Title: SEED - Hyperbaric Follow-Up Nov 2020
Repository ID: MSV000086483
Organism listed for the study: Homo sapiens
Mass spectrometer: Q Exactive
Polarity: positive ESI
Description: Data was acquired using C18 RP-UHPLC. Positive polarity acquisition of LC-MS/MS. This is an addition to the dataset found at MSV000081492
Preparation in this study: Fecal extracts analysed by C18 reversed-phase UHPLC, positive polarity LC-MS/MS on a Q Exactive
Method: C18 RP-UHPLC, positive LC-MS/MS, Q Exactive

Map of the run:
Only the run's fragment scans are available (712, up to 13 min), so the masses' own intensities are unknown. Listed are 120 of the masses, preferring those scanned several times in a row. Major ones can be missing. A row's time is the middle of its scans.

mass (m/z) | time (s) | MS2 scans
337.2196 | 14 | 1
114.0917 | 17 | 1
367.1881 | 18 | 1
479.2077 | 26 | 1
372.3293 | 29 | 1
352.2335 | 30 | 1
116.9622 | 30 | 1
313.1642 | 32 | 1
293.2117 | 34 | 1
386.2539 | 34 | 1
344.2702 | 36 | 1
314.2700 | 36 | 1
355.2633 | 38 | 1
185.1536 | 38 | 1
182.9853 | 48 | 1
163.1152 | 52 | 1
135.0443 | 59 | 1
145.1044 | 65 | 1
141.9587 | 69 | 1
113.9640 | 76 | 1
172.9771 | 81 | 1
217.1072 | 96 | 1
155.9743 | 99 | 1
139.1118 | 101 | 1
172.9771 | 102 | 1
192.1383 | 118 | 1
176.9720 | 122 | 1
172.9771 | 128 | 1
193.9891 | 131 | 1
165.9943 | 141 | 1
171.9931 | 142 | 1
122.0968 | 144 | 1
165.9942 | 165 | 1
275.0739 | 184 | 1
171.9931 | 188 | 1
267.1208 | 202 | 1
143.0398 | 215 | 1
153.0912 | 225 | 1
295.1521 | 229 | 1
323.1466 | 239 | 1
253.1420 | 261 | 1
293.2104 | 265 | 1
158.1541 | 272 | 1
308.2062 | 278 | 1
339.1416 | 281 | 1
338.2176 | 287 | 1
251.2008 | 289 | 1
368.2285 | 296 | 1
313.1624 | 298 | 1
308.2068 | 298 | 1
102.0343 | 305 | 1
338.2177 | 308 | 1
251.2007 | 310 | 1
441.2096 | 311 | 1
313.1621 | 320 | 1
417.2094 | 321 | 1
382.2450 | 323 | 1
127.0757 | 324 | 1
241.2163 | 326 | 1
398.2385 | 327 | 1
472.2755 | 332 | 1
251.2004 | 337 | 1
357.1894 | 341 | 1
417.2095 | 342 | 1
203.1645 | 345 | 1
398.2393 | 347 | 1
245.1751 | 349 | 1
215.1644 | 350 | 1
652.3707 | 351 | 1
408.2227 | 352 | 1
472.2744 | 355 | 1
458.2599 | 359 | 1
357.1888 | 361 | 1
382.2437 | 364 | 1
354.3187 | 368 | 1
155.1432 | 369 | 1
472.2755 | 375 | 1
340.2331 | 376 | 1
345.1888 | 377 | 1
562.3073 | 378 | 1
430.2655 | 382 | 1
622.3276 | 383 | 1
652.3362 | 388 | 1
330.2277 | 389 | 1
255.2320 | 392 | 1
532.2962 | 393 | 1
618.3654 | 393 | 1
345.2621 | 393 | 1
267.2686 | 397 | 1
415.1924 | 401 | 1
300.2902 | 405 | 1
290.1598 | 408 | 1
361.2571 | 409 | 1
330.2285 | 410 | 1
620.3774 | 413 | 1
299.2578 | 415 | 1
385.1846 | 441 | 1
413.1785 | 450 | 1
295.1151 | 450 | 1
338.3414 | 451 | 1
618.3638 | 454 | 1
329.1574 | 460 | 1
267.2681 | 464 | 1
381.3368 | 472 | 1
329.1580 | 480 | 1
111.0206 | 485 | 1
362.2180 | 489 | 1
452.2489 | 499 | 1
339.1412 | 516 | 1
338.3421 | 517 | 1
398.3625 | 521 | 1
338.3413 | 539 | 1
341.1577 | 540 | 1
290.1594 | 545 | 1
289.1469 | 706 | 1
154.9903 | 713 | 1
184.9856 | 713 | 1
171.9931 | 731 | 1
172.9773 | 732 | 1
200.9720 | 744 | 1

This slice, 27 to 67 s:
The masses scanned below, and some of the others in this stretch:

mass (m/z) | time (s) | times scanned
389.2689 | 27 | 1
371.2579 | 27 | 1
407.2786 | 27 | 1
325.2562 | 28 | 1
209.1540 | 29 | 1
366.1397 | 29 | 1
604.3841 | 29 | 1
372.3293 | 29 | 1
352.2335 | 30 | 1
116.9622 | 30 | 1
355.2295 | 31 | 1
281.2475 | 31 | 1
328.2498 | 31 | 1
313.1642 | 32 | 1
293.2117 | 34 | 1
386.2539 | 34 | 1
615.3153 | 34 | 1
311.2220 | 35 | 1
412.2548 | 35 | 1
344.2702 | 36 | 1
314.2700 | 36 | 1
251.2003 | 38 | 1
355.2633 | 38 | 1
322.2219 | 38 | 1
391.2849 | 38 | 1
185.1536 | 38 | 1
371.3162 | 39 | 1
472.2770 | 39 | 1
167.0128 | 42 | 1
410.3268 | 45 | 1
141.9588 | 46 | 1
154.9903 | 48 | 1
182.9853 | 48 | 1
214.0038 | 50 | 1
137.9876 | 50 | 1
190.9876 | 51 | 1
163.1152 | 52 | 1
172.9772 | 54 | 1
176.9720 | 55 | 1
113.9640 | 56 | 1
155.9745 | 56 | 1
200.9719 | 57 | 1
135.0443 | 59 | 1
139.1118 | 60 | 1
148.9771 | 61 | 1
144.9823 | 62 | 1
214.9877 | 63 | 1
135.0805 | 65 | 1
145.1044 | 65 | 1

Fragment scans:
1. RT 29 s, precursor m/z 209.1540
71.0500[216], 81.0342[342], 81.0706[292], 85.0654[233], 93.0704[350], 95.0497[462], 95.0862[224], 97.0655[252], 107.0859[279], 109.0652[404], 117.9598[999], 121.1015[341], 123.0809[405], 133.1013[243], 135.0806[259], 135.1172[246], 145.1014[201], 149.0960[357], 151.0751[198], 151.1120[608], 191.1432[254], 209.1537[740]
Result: The ion is C13H21O2+.
Peak formulas, by exact mass: 209.1537: precursor; 191.1432: C13H19O+; 151.1120: C10H15O+; 151.0751: C9H11O2+; 149.0960: C10H13O+; 145.1014: C11H13+; 135.1172: C10H15+; 135.0806: C9H11O+; 133.1013: C10H13+; 123.0809: C8H11O+; 121.1015: C9H13+; 109.0652: C7H9O+; 107.0859: C8H11+; 97.0655: C6H9O+; 95.0862: C7H11+; 95.0497: C6H7O+; 93.0704: C7H9+; 85.0654: C5H9O+; 81.0706: C6H9+; 81.0342: C5H5O+; 71.0500: C4H7O+

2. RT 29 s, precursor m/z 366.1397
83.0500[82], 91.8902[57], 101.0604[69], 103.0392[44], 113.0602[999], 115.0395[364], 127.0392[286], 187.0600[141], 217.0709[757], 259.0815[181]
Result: C14H24NO10+; most likely C14H20O10 as [M+NH4]+. No structure assigned. Likely class: Carboxylic acids and derivatives.
Peak formulas, by exact mass: 259.0815: C11H15O7+; 217.0709: C9H13O6+; 187.0600: C8H11O5+; 127.0392: C6H7O3+; 115.0395: C5H7O3+; 113.0602: C6H9O2+; 103.0392: C4H7O3+; 101.0604: C5H9O2+; 83.0500: C5H7O+

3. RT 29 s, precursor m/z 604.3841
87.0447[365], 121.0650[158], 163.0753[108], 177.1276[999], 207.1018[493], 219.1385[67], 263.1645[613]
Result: [M+NH4]+ of C34H50O8, probably Cc1cc(CCC(=O)OCCOCCOCCOC(=O)CCc2cc(C)c(O)c(C(C)(C)C)c2)cc(C(C)(C)C)c1O. Likely class: Benzene and substituted derivatives.
Peak formulas, by exact mass: 263.1645: C16H23O3+; 219.1385: C14H19O2+; 207.1018: C12H15O3+; 177.1276: C12H17O+; 163.0753: C10H11O2+; 121.0650: C8H9O+; 87.0447: C4H7O2+
Structure candidates for C34H50O8 [M+NH4]+, most likely first: 85% Cc1cc(CCC(=O)OCCOCCOCCOC(=O)CCc2cc(C)c(O)c(C(C)(C)C)c2)cc(C(C)(C)C)c1O; 15% none of these

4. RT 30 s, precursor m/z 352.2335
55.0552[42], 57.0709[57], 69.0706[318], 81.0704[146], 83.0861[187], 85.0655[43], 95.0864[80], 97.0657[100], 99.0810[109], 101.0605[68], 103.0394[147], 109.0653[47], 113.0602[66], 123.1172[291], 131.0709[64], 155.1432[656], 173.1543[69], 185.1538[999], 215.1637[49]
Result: C16H34NO7+; most likely C16H30O7 as [M+NH4]+. No structure assigned. Likely class: Carboxylic acids and derivatives.
Peak formulas, by exact mass: 185.1538: C11H21O2+; 173.1543: C10H21O2+; 155.1432: C10H19O+; 131.0709: C6H11O3+; 123.1172: C9H15+; 113.0602: C6H9O2+; 109.0653: C7H9O+; 103.0394: C4H7O3+; 101.0605: C5H9O2+; 99.0810: C6H11O+; 97.0657: C6H9O+; 95.0864: C7H11+; 85.0655: C5H9O+; 83.0861: C6H11+; 81.0704: C6H9+; 69.0706: C5H9+; 57.0709: C4H9+; 55.0552: C4H7+

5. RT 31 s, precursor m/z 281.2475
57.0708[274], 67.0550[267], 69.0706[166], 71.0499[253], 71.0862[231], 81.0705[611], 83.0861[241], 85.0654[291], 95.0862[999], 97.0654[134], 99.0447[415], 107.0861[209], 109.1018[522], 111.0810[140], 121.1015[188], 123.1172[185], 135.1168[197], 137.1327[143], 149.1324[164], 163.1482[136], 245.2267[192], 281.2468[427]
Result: The ion is C18H33O2+.
Peak formulas, by exact mass: 281.2468: precursor; 245.2267: C18H29+; 163.1482: C12H19+; 149.1324: C11H17+; 137.1327: C10H17+; 135.1168: C10H15+; 123.1172: C9H15+; 121.1015: C9H13+; 111.0810: C7H11O+; 109.1018: C8H13+; 107.0861: C8H11+; 99.0447: C5H7O2+; 97.0654: C6H9O+; 95.0862: C7H11+; 85.0654: C5H9O+; 83.0861: C6H11+; 81.0705: C6H9+; 71.0862: C5H11+; 71.0499: C4H7O+; 69.0706: C5H9+; 67.0550: C5H7+; 57.0708: C4H9+

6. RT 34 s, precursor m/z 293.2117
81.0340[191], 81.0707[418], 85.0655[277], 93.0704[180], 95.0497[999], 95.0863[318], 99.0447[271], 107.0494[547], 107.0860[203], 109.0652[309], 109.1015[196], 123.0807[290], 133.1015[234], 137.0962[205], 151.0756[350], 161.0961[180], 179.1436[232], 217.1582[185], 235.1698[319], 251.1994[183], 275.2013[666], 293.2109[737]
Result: The ion is C18H29O3+.
Peak formulas, by exact mass: 293.2109: precursor; 275.2013: C18H27O2+; 235.1698: C15H23O2+; 179.1436: C12H19O+; 161.0961: C11H13O+; 151.0756: C9H11O2+; 137.0962: C9H13O+; 133.1015: C10H13+; 123.0807: C8H11O+; 109.1015: C8H13+; 109.0652: C7H9O+; 107.0860: C8H11+; 107.0494: C7H7O+; 99.0447: C5H7O2+; 95.0863: C7H11+; 95.0497: C6H7O+; 93.0704: C7H9+; 85.0655: C5H9O+; 81.0707: C6H9+; 81.0340: C5H5O+

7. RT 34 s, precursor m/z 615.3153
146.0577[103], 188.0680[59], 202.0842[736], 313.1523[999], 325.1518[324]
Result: C33H44N4NaO6+; most likely C33H44N4O6 as [M+Na]+. No structure assigned.
Peak formulas, by exact mass: 325.1518: C14H21N4O5+; 202.0842: C10H13NNaO2+; 146.0577: C7H9NNaO+
Structure candidates for C33H44N4O6 [M+Na]+, most likely first: 43% Urobilinogen, CCC1=C(C)C(Cc2[nH]c(Cc3[nH]c(CC4NC(=O)C(C)=C4CC)c(C)c3CCC(=O)O)c(CCC(=O)O)c2C)NC1=O; 8% CCC1=C(C)C(Cc2[nH]c(Cc3[nH]c(CC4NC(=O)C(CC)=C4C)c(C)c3CCC(=O)O)c(CCC(=O)O)c2C)NC1=O; 49% none of these

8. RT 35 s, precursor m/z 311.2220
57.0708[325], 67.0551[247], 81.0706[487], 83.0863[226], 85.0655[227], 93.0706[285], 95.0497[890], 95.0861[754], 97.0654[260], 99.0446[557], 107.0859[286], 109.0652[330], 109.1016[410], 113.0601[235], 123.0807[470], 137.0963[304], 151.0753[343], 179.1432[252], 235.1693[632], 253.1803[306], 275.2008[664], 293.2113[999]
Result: The ion is C18H31O4+.
Peak formulas, by exact mass: 293.2113: C18H29O3+; 275.2008: C18H27O2+; 253.1803: C15H25O3+; 235.1693: C15H23O2+; 179.1432: C12H19O+; 151.0753: C9H11O2+; 137.0963: C9H13O+; 123.0807: C8H11O+; 113.0601: C6H9O2+; 109.1016: C8H13+; 109.0652: C7H9O+; 107.0859: C8H11+; 99.0446: C5H7O2+; 97.0654: C6H9O+; 95.0861: C7H11+; 95.0497: C6H7O+; 93.0706: C7H9+; 85.0655: C5H9O+; 83.0863: C6H11+; 81.0706: C6H9+; 67.0551: C5H7+; 57.0708: C4H9+

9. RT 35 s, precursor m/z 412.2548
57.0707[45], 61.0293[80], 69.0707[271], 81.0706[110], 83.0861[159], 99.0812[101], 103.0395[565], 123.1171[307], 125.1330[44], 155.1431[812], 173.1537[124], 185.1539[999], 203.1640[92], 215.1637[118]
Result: C18H38NO9+; most likely C18H34O9 as [M+NH4]+. No structure assigned.
Peak formulas, by exact mass: 203.1640: C11H23O3+; 185.1539: C11H21O2+; 173.1537: C10H21O2+; 155.1431: C10H19O+; 125.1330: C9H17+; 123.1171: C9H15+; 103.0395: C4H7O3+; 99.0812: C6H11O+; 83.0861: C6H11+; 81.0706: C6H9+; 69.0707: C5H9+; 61.0293: C2H5O2+; 57.0707: C4H9+

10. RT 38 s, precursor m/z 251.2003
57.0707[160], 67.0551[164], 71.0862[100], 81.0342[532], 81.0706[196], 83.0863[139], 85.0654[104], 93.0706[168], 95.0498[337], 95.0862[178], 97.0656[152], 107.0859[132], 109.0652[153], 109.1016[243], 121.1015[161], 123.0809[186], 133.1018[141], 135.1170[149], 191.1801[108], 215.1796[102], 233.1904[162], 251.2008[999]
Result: The ion is C16H27O2+.
Peak formulas, by exact mass: 251.2008: precursor; 233.1904: C16H25O+; 215.1796: C16H23+; 191.1801: C14H23+; 135.1170: C10H15+; 133.1018: C10H13+; 123.0809: C8H11O+; 121.1015: C9H13+; 109.1016: C8H13+; 109.0652: C7H9O+; 107.0859: C8H11+; 97.0656: C6H9O+; 95.0862: C7H11+; 95.0498: C6H7O+; 93.0706: C7H9+; 85.0654: C5H9O+; 83.0863: C6H11+; 81.0706: C6H9+; 81.0342: C5H5O+; 71.0862: C5H11+; 67.0551: C5H7+; 57.0707: C4H9+

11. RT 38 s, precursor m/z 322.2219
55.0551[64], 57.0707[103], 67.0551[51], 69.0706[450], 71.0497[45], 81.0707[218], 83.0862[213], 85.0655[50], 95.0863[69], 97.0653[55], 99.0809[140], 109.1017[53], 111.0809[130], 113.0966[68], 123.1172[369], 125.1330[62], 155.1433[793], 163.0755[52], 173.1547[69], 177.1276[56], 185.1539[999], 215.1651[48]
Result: C15H32NO6+; most likely C15H28O6 as [M+NH4]+. No structure assigned.
Peak formulas, by exact mass: 215.1651: C12H23O3+; 185.1539: C11H21O2+; 177.1276: C12H17O+; 173.1547: C10H21O2+; 163.0755: C10H11O2+; 155.1433: C10H19O+; 125.1330: C9H17+; 123.1172: C9H15+; 113.0966: C7H13O+; 111.0809: C7H11O+; 109.1017: C8H13+; 99.0809: C6H11O+; 97.0653: C6H9O+; 95.0863: C7H11+; 85.0655: C5H9O+; 83.0862: C6H11+; 81.0707: C6H9+; 71.0497: C4H7O+; 69.0706: C5H9+; 67.0551: C5H7+; 57.0707: C4H9+; 55.0551: C4H7+
Structure candidates for C15H28O6 [M+NH4]+, most likely first: 16% 9-(acetyloxymethoxy)nonoxymethyl acetate, CC(=O)OCOCCCCCCCCCOCOC(C)=O; 84% none of these

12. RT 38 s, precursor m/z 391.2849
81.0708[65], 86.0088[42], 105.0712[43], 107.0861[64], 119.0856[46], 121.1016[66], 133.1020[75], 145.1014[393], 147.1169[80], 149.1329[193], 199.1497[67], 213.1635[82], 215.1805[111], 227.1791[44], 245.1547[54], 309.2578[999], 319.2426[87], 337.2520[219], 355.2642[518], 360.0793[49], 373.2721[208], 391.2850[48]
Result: [M+H]+ of C24H38O4. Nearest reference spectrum 12-Ketolithocholic acid, CC(CCC(=O)O)C1CCC2C3CCC4CC(O)CCC4(C)C3CC(=O)C12C; the fit is partial, so an isomer is as likely. Belongs to Steroids and steroid derivatives.
Peak formulas, by exact mass: 391.2850: precursor; 355.2642: C24H35O2+; 319.2426: C24H31+; 309.2578: C23H33+; 245.1547: C16H21O2+; 215.1805: C16H23+; 199.1497: C15H19+; 149.1329: C11H17+; 147.1169: C11H15+; 145.1014: C11H13+; 133.1020: C10H13+; 121.1016: C9H13+; 119.0856: C9H11+; 107.0861: C8H11+; 105.0712: C8H9+; 81.0708: C6H9+

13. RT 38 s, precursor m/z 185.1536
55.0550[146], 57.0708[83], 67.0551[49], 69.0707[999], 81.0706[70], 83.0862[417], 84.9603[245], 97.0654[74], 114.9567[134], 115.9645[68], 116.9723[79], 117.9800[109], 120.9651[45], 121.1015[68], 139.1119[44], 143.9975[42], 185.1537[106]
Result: The ion is C11H21O2+.
Peak formulas, by exact mass: 185.1537: precursor; 139.1119: C9H15O+; 121.1015: C9H13+; 97.0654: C6H9O+; 83.0862: C6H11+; 81.0706: C6H9+; 69.0707: C5H9+; 67.0551: C5H7+; 57.0708: C4H9+; 55.0550: C4H7+

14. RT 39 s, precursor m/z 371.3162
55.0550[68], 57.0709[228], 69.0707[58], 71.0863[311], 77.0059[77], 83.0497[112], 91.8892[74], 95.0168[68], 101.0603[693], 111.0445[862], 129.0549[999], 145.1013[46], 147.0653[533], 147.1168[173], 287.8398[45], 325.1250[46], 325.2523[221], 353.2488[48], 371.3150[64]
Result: C22H42O4, seen as [M+H]+. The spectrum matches Di(2-ethylhexyl) adipate, CCCCC(CC)COC(=O)CCCCC(=O)OCC(CC)CCCC (MSI level 2).
Peak formulas, by exact mass: 371.3150: precursor; 147.0653: C6H11O4+; 129.0549: C6H9O3+; 111.0445: C6H7O2+; 101.0603: C5H9O2+; 83.0497: C5H7O+; 71.0863: C5H11+; 57.0709: C4H9+; 55.0550: C4H7+

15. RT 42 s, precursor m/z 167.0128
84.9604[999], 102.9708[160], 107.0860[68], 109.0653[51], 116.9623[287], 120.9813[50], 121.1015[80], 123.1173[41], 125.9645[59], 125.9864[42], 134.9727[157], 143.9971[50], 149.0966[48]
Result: No formula scored well. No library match.

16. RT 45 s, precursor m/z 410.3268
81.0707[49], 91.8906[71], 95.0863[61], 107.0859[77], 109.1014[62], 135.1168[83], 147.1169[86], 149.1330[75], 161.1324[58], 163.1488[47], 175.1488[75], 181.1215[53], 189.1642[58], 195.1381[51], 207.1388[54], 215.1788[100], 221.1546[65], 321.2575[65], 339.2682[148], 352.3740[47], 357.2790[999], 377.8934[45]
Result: [M+NH4]+ of C24H40O4; probably Hyodeoxycholic acid, CC(CCC(=O)O)C1CCC2C3CC(O)C4CC(O)CCC4(C)C3CCC12C or a near isomer.
Peak formulas, by exact mass: 357.2790: C24H37O2+; 339.2682: C24H35O+; 221.1546: C14H21O2+; 207.1388: C13H19O2+; 195.1381: C12H19O2+; 189.1642: C14H21+; 175.1488: C13H19+; 163.1488: C12H19+; 161.1324: C12H17+; 149.1330: C11H17+; 147.1169: C11H15+; 135.1168: C10H15+; 109.1014: C8H13+; 107.0859: C8H11+; 95.0863: C7H11+; 81.0707: C6H9+
Structure candidates for C24H40O4 [M+NH4]+, most likely first: 9% CC(CCC(=O)O)C1CCC2C3CCC4CC(O)CCC4(C)C3C(O)CC12C; 9% Hyodeoxycholic acid, CC(CCC(=O)O)C1CCC2C3CC(O)C4CC(O)CCC4(C)C3CCC12C; 6% ChenoDeoxyCholic acid, CC(CCC(=O)O)C1CCC2C3C(O)CC4CC(O)CCC4(C)C3CCC12C; 4% Deoxycholic acid, CC(CCC(=O)O)C1CCC2C3CCC4CC(O)CCC4(C)C3CC(O)C12C; 4% CC(CCC(=O)O)C1CCC2C3CCC4(O)CC(O)CCC4(C)C3CCC12C; 68% none of these

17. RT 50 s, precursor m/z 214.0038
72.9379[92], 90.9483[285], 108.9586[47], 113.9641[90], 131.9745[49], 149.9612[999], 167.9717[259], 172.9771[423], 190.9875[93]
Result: Likely inorganic or metal-containing ion.

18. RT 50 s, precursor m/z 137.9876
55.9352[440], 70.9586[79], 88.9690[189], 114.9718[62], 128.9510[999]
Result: Likely inorganic or metal-containing ion.

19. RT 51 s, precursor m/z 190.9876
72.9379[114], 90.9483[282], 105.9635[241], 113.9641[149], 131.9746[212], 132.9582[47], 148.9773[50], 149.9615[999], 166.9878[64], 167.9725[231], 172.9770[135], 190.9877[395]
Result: Likely inorganic or metal-containing ion.

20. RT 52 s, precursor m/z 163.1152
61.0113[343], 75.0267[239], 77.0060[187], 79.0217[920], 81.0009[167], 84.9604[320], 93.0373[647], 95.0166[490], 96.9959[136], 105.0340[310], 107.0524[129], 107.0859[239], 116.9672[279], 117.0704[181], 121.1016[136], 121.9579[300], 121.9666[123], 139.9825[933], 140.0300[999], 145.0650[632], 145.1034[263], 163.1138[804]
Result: Neutral losses: C4H8 to 107.0524. No formula scored well. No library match.

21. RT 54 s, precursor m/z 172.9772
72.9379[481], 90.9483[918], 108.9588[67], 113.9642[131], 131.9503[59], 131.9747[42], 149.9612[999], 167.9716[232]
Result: Likely inorganic or metal-containing ion.

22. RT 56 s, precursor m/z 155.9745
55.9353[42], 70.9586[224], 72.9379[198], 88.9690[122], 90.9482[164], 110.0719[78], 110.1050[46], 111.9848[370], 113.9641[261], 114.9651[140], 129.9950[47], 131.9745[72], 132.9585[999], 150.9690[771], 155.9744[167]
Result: Likely inorganic or metal-containing ion.

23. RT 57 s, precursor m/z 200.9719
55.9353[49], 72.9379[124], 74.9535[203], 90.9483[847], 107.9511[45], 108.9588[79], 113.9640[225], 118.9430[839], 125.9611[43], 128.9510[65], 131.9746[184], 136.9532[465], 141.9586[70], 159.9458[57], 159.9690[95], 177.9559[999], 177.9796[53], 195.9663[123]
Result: Likely inorganic or metal-containing ion.

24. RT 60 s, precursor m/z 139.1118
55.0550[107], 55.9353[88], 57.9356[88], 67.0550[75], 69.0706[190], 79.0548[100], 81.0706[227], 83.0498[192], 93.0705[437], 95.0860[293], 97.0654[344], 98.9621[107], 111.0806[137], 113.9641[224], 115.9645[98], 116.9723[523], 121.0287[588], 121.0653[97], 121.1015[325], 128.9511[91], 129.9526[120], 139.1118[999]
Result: The ion is C9H15O+.
Peak formulas, by exact mass: 139.1118: precursor; 121.1015: C9H13+; 111.0806: C7H11O+; 97.0654: C6H9O+; 95.0860: C7H11+; 93.0705: C7H9+; 83.0498: C5H7O+; 81.0706: C6H9+; 79.0548: C6H7+; 69.0706: C5H9+; 67.0550: C5H7+; 55.0550: C4H7+

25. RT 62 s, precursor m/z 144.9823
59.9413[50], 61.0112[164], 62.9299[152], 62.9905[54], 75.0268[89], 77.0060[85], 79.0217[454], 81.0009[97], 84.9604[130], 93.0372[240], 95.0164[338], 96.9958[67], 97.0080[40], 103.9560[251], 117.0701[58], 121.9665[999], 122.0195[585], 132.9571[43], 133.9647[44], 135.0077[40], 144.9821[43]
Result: Neutral losses: C2H4O2 to 84.9604. No formula scored well. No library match.

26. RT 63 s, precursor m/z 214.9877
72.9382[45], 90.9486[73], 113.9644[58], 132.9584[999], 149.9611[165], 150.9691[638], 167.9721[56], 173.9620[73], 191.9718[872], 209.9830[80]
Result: Likely inorganic or metal-containing ion.

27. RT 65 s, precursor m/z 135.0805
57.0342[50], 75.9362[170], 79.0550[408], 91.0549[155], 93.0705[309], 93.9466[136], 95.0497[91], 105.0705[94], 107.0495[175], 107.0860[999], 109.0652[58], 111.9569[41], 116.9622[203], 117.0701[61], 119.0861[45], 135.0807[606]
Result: The ion is C9H11O+.
Peak formulas, by exact mass: 135.0807: precursor; 117.0701: C9H9+; 109.0652: C7H9O+; 107.0860: C8H11+; 107.0495: C7H7O+; 105.0705: C8H9+; 95.0497: C6H7O+; 93.0705: C7H9+; 91.0549: C7H7+; 79.0550: C6H7+; 57.0342: C3H5O+

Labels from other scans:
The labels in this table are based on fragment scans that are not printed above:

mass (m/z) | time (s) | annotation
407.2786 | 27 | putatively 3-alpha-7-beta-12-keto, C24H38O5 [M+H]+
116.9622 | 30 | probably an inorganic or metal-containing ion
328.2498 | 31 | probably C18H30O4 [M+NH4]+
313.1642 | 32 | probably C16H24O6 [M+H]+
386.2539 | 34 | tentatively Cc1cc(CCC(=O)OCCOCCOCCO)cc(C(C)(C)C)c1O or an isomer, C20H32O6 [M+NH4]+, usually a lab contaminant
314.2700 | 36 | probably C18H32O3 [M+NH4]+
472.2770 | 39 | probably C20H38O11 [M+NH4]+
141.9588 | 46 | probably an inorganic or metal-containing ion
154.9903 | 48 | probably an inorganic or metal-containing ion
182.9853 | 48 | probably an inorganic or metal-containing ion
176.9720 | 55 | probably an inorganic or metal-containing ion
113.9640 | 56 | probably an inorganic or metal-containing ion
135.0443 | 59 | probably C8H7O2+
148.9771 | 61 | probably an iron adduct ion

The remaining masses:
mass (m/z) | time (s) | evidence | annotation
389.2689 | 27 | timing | probably [M+H-H2O]+ of the molecule that gives 407.2786 (putatively 3-alpha-7-beta-12-keto)
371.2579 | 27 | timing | probably [M+H-2H2O]+ of the molecule that gives 407.2786 (putatively 3-alpha-7-beta-12-keto)
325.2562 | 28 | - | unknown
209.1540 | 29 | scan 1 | C13H21O2+
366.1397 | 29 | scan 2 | probably C14H20O10 [M+NH4]+
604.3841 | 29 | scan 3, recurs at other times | likely Cc1cc(CCC(=O)OCCOCCOCCOC(=O)CCc2cc(C)c(O)c(C(C)(C)C)c2)cc(C(C)(C)C)c1O, C34H50O8 [M+NH4]+, usually a lab contaminant (perhaps background, or a peak's tail)
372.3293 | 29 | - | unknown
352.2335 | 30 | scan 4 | probably C16H30O7 [M+NH4]+
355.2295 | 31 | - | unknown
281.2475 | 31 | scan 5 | C18H33O2+
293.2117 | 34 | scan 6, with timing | probably [M+H-H2O]+ of the molecule that gives 328.2498 (C18H30O4)
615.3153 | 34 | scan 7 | probably C33H44N4O6 [M+Na]+
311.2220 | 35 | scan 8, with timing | probably [M+H]+ of the molecule that gives 328.2498 (C18H30O4)
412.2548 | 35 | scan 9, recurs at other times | probably C18H34O9 [M+NH4]+ (perhaps background, or a peak's tail)
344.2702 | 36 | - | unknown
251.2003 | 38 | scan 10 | C16H27O2+
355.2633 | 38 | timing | probably [M+H-2H2O]+ of the molecule that gives 391.2849 (tentatively 12-Ketolithocholic acid or an isomer)
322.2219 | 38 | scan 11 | probably C15H28O6 [M+NH4]+
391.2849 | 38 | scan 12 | tentatively 12-Ketolithocholic acid or an isomer, C24H38O4 [M+H]+
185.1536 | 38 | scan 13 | C11H21O2+
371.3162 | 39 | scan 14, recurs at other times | putatively Di(2-ethylhexyl) adipate, C22H42O4 [M+H]+, usually a lab contaminant (perhaps background, or a peak's tail)
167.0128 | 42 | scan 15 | unknown
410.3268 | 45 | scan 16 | likely Hyodeoxycholic acid or an isomer, C24H40O4 [M+NH4]+
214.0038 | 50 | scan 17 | probably an inorganic or metal-containing ion
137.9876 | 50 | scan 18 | probably an inorganic or metal-containing ion
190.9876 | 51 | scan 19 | probably an inorganic or metal-containing ion
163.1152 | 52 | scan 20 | unknown
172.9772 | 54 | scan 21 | probably an inorganic or metal-containing ion
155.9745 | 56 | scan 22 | probably an inorganic or metal-containing ion
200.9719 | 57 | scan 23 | probably an inorganic or metal-containing ion
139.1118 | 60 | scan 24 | C9H15O+
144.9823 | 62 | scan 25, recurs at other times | unknown (perhaps background, or a peak's tail)
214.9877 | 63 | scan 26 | probably an inorganic or metal-containing ion
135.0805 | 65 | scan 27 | C9H11O+
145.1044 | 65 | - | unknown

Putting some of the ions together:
- At 27 s, 3 masses probably come from one molecule, putatively 3-alpha-7-beta-12-keto (C24H38O5): 407.2786 [M+H]+, 389.2689 [M+H-H2O]+ and 371.2579 [M+H-2H2O]+.
- At 31 s, 3 masses probably come from one molecule, C18H30O4: 328.2498 [M+NH4]+, 311.2220 [M+H]+ and 293.2117 [M+H-H2O]+.
- At 38 s, 2 masses probably come from one molecule, tentatively 12-Ketolithocholic acid or an isomer (C24H38O4): 391.2849 [M+H]+ and 355.2633 [M+H-2H2O]+.